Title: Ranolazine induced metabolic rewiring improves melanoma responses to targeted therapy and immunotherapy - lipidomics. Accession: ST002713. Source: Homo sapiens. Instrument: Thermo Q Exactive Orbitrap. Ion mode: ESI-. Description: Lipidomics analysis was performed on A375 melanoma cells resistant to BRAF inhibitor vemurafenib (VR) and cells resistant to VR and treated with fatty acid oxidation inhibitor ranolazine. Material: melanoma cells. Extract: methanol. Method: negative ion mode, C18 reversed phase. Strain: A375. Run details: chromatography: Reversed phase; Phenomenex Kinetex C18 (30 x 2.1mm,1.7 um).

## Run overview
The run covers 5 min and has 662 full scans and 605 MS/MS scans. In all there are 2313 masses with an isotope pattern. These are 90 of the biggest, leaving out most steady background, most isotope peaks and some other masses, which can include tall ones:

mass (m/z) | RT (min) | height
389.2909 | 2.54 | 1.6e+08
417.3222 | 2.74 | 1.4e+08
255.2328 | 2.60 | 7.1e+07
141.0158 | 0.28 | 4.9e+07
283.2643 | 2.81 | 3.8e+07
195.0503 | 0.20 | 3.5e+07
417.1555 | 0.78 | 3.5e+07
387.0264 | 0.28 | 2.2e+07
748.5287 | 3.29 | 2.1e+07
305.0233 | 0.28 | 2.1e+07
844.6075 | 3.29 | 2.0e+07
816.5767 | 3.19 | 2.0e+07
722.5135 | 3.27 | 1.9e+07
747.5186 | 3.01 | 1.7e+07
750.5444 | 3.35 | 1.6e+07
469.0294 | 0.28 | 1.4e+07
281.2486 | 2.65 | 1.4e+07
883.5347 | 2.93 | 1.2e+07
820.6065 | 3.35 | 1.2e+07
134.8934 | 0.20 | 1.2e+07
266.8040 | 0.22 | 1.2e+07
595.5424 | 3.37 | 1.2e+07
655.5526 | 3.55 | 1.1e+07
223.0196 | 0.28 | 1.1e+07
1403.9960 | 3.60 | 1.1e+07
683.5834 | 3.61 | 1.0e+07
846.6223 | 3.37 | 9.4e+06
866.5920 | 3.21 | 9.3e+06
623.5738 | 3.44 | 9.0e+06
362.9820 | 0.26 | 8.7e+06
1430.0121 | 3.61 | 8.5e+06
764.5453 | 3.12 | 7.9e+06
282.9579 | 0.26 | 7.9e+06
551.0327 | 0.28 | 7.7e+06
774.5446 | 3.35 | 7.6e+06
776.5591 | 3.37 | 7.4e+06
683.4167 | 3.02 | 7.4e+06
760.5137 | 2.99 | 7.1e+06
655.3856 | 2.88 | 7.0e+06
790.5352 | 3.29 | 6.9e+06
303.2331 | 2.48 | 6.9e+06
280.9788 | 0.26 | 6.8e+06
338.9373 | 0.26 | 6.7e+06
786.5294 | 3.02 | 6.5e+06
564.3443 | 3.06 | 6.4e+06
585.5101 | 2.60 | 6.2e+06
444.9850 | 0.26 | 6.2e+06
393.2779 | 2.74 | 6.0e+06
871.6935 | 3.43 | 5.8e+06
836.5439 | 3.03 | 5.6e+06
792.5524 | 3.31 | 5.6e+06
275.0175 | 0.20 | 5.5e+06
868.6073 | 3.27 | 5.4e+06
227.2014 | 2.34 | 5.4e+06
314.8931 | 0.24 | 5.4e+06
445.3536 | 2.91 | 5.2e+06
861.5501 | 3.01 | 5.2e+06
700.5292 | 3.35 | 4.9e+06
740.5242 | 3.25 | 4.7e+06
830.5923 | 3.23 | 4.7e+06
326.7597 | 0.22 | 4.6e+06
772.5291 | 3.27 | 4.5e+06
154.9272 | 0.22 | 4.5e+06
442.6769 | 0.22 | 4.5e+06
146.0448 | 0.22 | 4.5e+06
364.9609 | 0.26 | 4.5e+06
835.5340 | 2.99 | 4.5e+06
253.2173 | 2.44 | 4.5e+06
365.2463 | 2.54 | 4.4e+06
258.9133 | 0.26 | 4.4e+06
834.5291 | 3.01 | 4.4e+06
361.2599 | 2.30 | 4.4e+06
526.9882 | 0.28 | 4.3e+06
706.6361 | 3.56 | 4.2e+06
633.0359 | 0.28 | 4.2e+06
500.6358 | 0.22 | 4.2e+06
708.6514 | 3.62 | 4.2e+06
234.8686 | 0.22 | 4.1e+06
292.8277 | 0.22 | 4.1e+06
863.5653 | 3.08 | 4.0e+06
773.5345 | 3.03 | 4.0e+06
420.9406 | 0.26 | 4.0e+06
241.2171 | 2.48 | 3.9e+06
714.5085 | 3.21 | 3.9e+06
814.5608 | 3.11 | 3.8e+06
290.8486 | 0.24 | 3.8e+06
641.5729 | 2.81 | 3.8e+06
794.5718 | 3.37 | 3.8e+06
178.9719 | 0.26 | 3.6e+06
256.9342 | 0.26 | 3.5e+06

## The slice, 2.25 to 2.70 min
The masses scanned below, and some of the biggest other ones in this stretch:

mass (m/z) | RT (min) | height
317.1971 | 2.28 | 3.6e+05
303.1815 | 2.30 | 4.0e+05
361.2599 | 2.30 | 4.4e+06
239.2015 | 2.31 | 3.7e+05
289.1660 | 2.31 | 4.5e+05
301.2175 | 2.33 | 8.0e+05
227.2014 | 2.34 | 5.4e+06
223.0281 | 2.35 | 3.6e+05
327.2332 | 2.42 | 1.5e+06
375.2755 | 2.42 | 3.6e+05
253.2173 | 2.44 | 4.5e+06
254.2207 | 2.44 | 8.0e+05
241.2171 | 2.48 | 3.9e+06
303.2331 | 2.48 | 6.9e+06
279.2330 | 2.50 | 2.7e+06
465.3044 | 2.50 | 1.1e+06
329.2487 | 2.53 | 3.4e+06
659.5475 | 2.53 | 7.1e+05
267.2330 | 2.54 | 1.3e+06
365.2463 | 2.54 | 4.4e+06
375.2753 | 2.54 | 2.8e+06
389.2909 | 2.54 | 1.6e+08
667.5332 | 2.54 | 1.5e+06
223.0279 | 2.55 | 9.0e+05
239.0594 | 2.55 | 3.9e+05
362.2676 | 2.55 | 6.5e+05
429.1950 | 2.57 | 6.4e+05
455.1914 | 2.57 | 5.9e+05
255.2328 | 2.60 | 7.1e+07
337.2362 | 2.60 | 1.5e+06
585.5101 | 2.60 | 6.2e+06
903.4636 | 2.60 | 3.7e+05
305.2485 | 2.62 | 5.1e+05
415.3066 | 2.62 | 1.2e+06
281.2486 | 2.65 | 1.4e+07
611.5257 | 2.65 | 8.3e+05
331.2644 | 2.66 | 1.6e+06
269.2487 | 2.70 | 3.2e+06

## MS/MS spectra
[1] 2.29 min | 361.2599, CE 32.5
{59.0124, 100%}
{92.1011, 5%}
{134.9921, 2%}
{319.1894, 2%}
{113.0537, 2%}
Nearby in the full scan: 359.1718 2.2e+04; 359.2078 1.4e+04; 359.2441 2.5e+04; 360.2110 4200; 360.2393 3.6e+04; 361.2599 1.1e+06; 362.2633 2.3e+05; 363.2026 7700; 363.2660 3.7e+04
Ion formula probably C19H37O6-.

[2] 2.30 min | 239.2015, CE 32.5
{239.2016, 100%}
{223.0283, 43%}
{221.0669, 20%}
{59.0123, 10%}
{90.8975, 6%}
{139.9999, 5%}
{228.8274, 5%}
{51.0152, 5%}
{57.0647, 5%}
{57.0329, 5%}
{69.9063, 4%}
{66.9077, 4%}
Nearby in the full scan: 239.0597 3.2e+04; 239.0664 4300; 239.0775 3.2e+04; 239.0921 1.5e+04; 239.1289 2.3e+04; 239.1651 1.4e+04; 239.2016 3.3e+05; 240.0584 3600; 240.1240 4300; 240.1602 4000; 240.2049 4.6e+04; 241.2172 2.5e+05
Ion formula probably C15H27O2-.

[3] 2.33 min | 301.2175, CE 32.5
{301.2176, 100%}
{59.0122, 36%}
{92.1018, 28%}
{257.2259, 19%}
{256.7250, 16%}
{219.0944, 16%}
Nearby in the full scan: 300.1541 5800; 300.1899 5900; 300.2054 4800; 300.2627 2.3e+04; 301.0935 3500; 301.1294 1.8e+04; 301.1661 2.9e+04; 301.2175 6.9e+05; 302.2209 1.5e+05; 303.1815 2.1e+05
Ion C20H29O2-, likely [M-H]- of C20H30O2; structure open.

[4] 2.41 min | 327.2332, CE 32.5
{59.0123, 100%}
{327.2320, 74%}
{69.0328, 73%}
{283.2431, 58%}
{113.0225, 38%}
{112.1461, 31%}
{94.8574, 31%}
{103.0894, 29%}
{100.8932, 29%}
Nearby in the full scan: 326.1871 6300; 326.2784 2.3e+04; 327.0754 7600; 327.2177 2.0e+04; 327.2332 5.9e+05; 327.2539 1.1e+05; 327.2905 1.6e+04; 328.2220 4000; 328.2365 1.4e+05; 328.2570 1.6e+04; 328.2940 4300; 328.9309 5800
The ion is C22H31O2-. Much of the strong signal is not assigned to this ion.

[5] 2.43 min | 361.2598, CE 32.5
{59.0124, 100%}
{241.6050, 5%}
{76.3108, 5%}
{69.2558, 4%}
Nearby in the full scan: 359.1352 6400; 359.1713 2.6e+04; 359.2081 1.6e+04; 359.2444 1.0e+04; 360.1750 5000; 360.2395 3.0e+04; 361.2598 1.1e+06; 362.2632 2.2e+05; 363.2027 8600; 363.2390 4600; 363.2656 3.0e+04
Ion formula probably C19H37O6-. This scan alone may not settle the call.

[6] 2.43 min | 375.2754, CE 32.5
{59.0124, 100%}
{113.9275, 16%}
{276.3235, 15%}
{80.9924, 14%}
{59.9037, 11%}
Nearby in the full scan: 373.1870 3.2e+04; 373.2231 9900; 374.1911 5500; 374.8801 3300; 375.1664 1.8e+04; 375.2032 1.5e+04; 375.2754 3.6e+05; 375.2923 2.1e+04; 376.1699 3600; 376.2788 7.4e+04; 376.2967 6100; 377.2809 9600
Ion formula probably C20H39O6-.

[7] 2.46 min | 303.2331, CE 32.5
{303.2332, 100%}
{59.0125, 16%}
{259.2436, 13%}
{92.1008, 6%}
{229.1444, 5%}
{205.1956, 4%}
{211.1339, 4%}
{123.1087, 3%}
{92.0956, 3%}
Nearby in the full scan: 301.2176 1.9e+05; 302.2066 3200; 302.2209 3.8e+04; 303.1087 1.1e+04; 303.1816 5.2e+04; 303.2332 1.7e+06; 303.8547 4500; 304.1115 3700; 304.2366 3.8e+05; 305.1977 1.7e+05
The ion is C20H31O2-. This scan alone may not settle the call.

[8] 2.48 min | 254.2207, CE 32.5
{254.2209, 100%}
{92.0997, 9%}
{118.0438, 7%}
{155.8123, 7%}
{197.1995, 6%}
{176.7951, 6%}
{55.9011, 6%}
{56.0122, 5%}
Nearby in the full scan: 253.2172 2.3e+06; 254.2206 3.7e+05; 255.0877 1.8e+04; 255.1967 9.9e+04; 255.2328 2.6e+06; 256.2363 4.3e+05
Ion formula probably C16H29O2-. What was isolated is the M+1 isotope of that ion.

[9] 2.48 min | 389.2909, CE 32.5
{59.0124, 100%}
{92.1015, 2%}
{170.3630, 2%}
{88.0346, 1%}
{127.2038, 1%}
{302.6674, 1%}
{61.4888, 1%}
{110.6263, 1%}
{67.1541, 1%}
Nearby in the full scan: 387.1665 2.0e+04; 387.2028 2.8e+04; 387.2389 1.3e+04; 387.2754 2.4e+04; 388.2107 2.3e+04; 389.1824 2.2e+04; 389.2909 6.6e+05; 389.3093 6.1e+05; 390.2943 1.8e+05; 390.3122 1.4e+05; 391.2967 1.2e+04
Ion formula probably C21H41O6-. This scan alone may not settle the call.

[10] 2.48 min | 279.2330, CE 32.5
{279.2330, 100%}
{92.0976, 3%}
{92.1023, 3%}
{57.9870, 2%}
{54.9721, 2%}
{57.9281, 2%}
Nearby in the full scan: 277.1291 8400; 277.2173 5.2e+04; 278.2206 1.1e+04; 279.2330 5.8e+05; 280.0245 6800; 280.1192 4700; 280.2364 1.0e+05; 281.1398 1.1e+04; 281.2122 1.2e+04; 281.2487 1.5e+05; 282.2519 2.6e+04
Ion formula probably C18H31O2-.

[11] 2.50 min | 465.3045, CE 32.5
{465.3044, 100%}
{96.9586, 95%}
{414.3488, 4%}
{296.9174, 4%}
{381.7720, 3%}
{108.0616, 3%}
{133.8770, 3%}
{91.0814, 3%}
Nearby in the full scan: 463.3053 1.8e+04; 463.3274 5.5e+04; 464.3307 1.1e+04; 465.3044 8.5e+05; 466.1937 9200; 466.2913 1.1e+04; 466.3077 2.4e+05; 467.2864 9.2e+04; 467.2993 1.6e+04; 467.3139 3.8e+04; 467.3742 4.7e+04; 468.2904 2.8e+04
The ion is C27H45O4S-.

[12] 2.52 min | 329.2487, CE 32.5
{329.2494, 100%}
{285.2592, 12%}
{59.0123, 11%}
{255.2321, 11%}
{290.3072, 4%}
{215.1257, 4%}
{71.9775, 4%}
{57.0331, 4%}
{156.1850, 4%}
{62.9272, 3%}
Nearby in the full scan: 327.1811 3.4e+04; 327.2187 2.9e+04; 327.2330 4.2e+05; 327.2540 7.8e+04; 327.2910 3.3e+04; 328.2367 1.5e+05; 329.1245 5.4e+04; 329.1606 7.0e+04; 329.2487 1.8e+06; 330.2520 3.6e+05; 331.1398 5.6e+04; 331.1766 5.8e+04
Ion formula probably C22H33O2-.

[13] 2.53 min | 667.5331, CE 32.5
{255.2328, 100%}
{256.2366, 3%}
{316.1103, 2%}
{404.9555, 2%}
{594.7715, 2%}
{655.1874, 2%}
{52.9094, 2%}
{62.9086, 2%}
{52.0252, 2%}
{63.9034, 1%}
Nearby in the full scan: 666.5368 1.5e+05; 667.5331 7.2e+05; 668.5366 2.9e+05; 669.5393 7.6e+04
Formula candidates: C43H71O5-, score 0.15.

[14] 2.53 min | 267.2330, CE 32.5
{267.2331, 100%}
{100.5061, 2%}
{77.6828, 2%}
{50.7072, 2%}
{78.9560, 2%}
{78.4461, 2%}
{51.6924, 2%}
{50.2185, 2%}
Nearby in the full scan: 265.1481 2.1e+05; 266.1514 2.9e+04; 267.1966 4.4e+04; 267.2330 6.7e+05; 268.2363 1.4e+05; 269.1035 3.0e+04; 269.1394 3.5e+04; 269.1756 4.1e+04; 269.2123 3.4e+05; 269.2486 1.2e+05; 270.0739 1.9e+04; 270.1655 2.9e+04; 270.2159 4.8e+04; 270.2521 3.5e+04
Ion formula probably C17H31O2-. This scan alone may not settle the call.

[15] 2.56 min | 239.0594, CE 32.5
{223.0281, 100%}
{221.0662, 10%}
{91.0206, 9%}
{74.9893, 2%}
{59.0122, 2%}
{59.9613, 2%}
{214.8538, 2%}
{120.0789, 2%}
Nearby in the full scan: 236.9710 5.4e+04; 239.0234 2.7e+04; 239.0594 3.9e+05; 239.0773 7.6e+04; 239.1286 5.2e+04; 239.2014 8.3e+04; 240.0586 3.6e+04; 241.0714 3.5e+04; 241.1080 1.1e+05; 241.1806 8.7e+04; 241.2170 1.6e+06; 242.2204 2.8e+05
Formula candidates: C11H12ClN2O2-, score 0.40.

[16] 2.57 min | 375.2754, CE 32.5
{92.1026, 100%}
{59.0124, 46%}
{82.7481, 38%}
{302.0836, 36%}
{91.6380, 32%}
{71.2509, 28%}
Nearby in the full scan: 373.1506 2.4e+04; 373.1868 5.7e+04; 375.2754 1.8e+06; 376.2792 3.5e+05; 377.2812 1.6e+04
Appears at about the same time as scan 9, and together they fit one molecule, C19H38O4, as [M+CH3COO]- there and [M+HCOO]- here. The ion is then C20H39O6-.

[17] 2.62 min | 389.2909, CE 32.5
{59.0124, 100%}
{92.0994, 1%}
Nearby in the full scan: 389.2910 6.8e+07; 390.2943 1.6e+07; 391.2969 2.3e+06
Ion formula probably C21H41O6-. This scan alone may not settle the call.

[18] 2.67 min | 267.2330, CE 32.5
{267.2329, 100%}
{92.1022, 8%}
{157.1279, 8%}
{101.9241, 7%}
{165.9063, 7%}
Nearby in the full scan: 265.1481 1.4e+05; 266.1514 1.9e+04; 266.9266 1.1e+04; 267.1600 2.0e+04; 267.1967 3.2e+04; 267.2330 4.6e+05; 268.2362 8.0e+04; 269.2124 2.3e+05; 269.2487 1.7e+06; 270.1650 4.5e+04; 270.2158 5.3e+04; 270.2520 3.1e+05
Ion formula probably C17H31O2-.

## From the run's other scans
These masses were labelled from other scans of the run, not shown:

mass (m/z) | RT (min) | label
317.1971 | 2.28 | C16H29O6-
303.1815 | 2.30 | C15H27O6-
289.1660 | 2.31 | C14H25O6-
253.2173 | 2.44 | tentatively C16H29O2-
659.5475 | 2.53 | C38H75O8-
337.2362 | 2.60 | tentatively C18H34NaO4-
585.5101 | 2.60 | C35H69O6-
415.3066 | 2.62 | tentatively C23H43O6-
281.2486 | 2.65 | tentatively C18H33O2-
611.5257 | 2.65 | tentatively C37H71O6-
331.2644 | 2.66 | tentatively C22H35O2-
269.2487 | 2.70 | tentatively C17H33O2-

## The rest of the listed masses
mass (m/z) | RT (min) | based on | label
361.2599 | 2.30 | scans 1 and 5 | tentatively C19H37O6-
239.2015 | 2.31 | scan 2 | tentatively C15H27O2-
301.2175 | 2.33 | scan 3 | probably C20H30O2 [M-H]-
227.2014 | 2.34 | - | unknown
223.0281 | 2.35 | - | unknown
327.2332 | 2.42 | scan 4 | probably C22H31O2- (the spectrum may be mixed)
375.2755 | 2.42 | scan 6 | tentatively C20H39O6-
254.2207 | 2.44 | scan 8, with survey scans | probably an isotope peak of 253.2173
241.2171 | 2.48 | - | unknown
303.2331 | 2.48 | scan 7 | probably C20H31O2-
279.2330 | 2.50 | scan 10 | tentatively C18H31O2-
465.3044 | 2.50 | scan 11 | probably C27H45O4S-
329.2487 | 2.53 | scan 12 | tentatively C22H33O2-
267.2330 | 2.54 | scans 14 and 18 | tentatively C17H31O2-
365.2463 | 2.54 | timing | probably [M+Cl]- of the molecule that gives 389.2909 (tentatively C19H38O4)
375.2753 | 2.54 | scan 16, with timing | probably [M+HCOO]- of the molecule that gives 389.2909 (tentatively C19H38O4)
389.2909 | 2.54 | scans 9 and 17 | tentatively C21H41O6-, which with 375.2753 and 365.2463 fits [M+CH3COO]- of C19H38O4
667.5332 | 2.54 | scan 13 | unknown
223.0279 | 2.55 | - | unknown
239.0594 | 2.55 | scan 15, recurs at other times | unknown (perhaps background, or a peak's tail)
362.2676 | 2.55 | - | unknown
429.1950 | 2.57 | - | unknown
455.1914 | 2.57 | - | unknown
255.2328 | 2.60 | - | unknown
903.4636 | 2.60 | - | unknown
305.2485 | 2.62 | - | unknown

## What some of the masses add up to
- At 2.54 min, 3 masses probably come from one molecule, C19H38O4: 389.2909 [M+CH3COO]-, 375.2753 [M+HCOO]- and 365.2463 [M+Cl]-.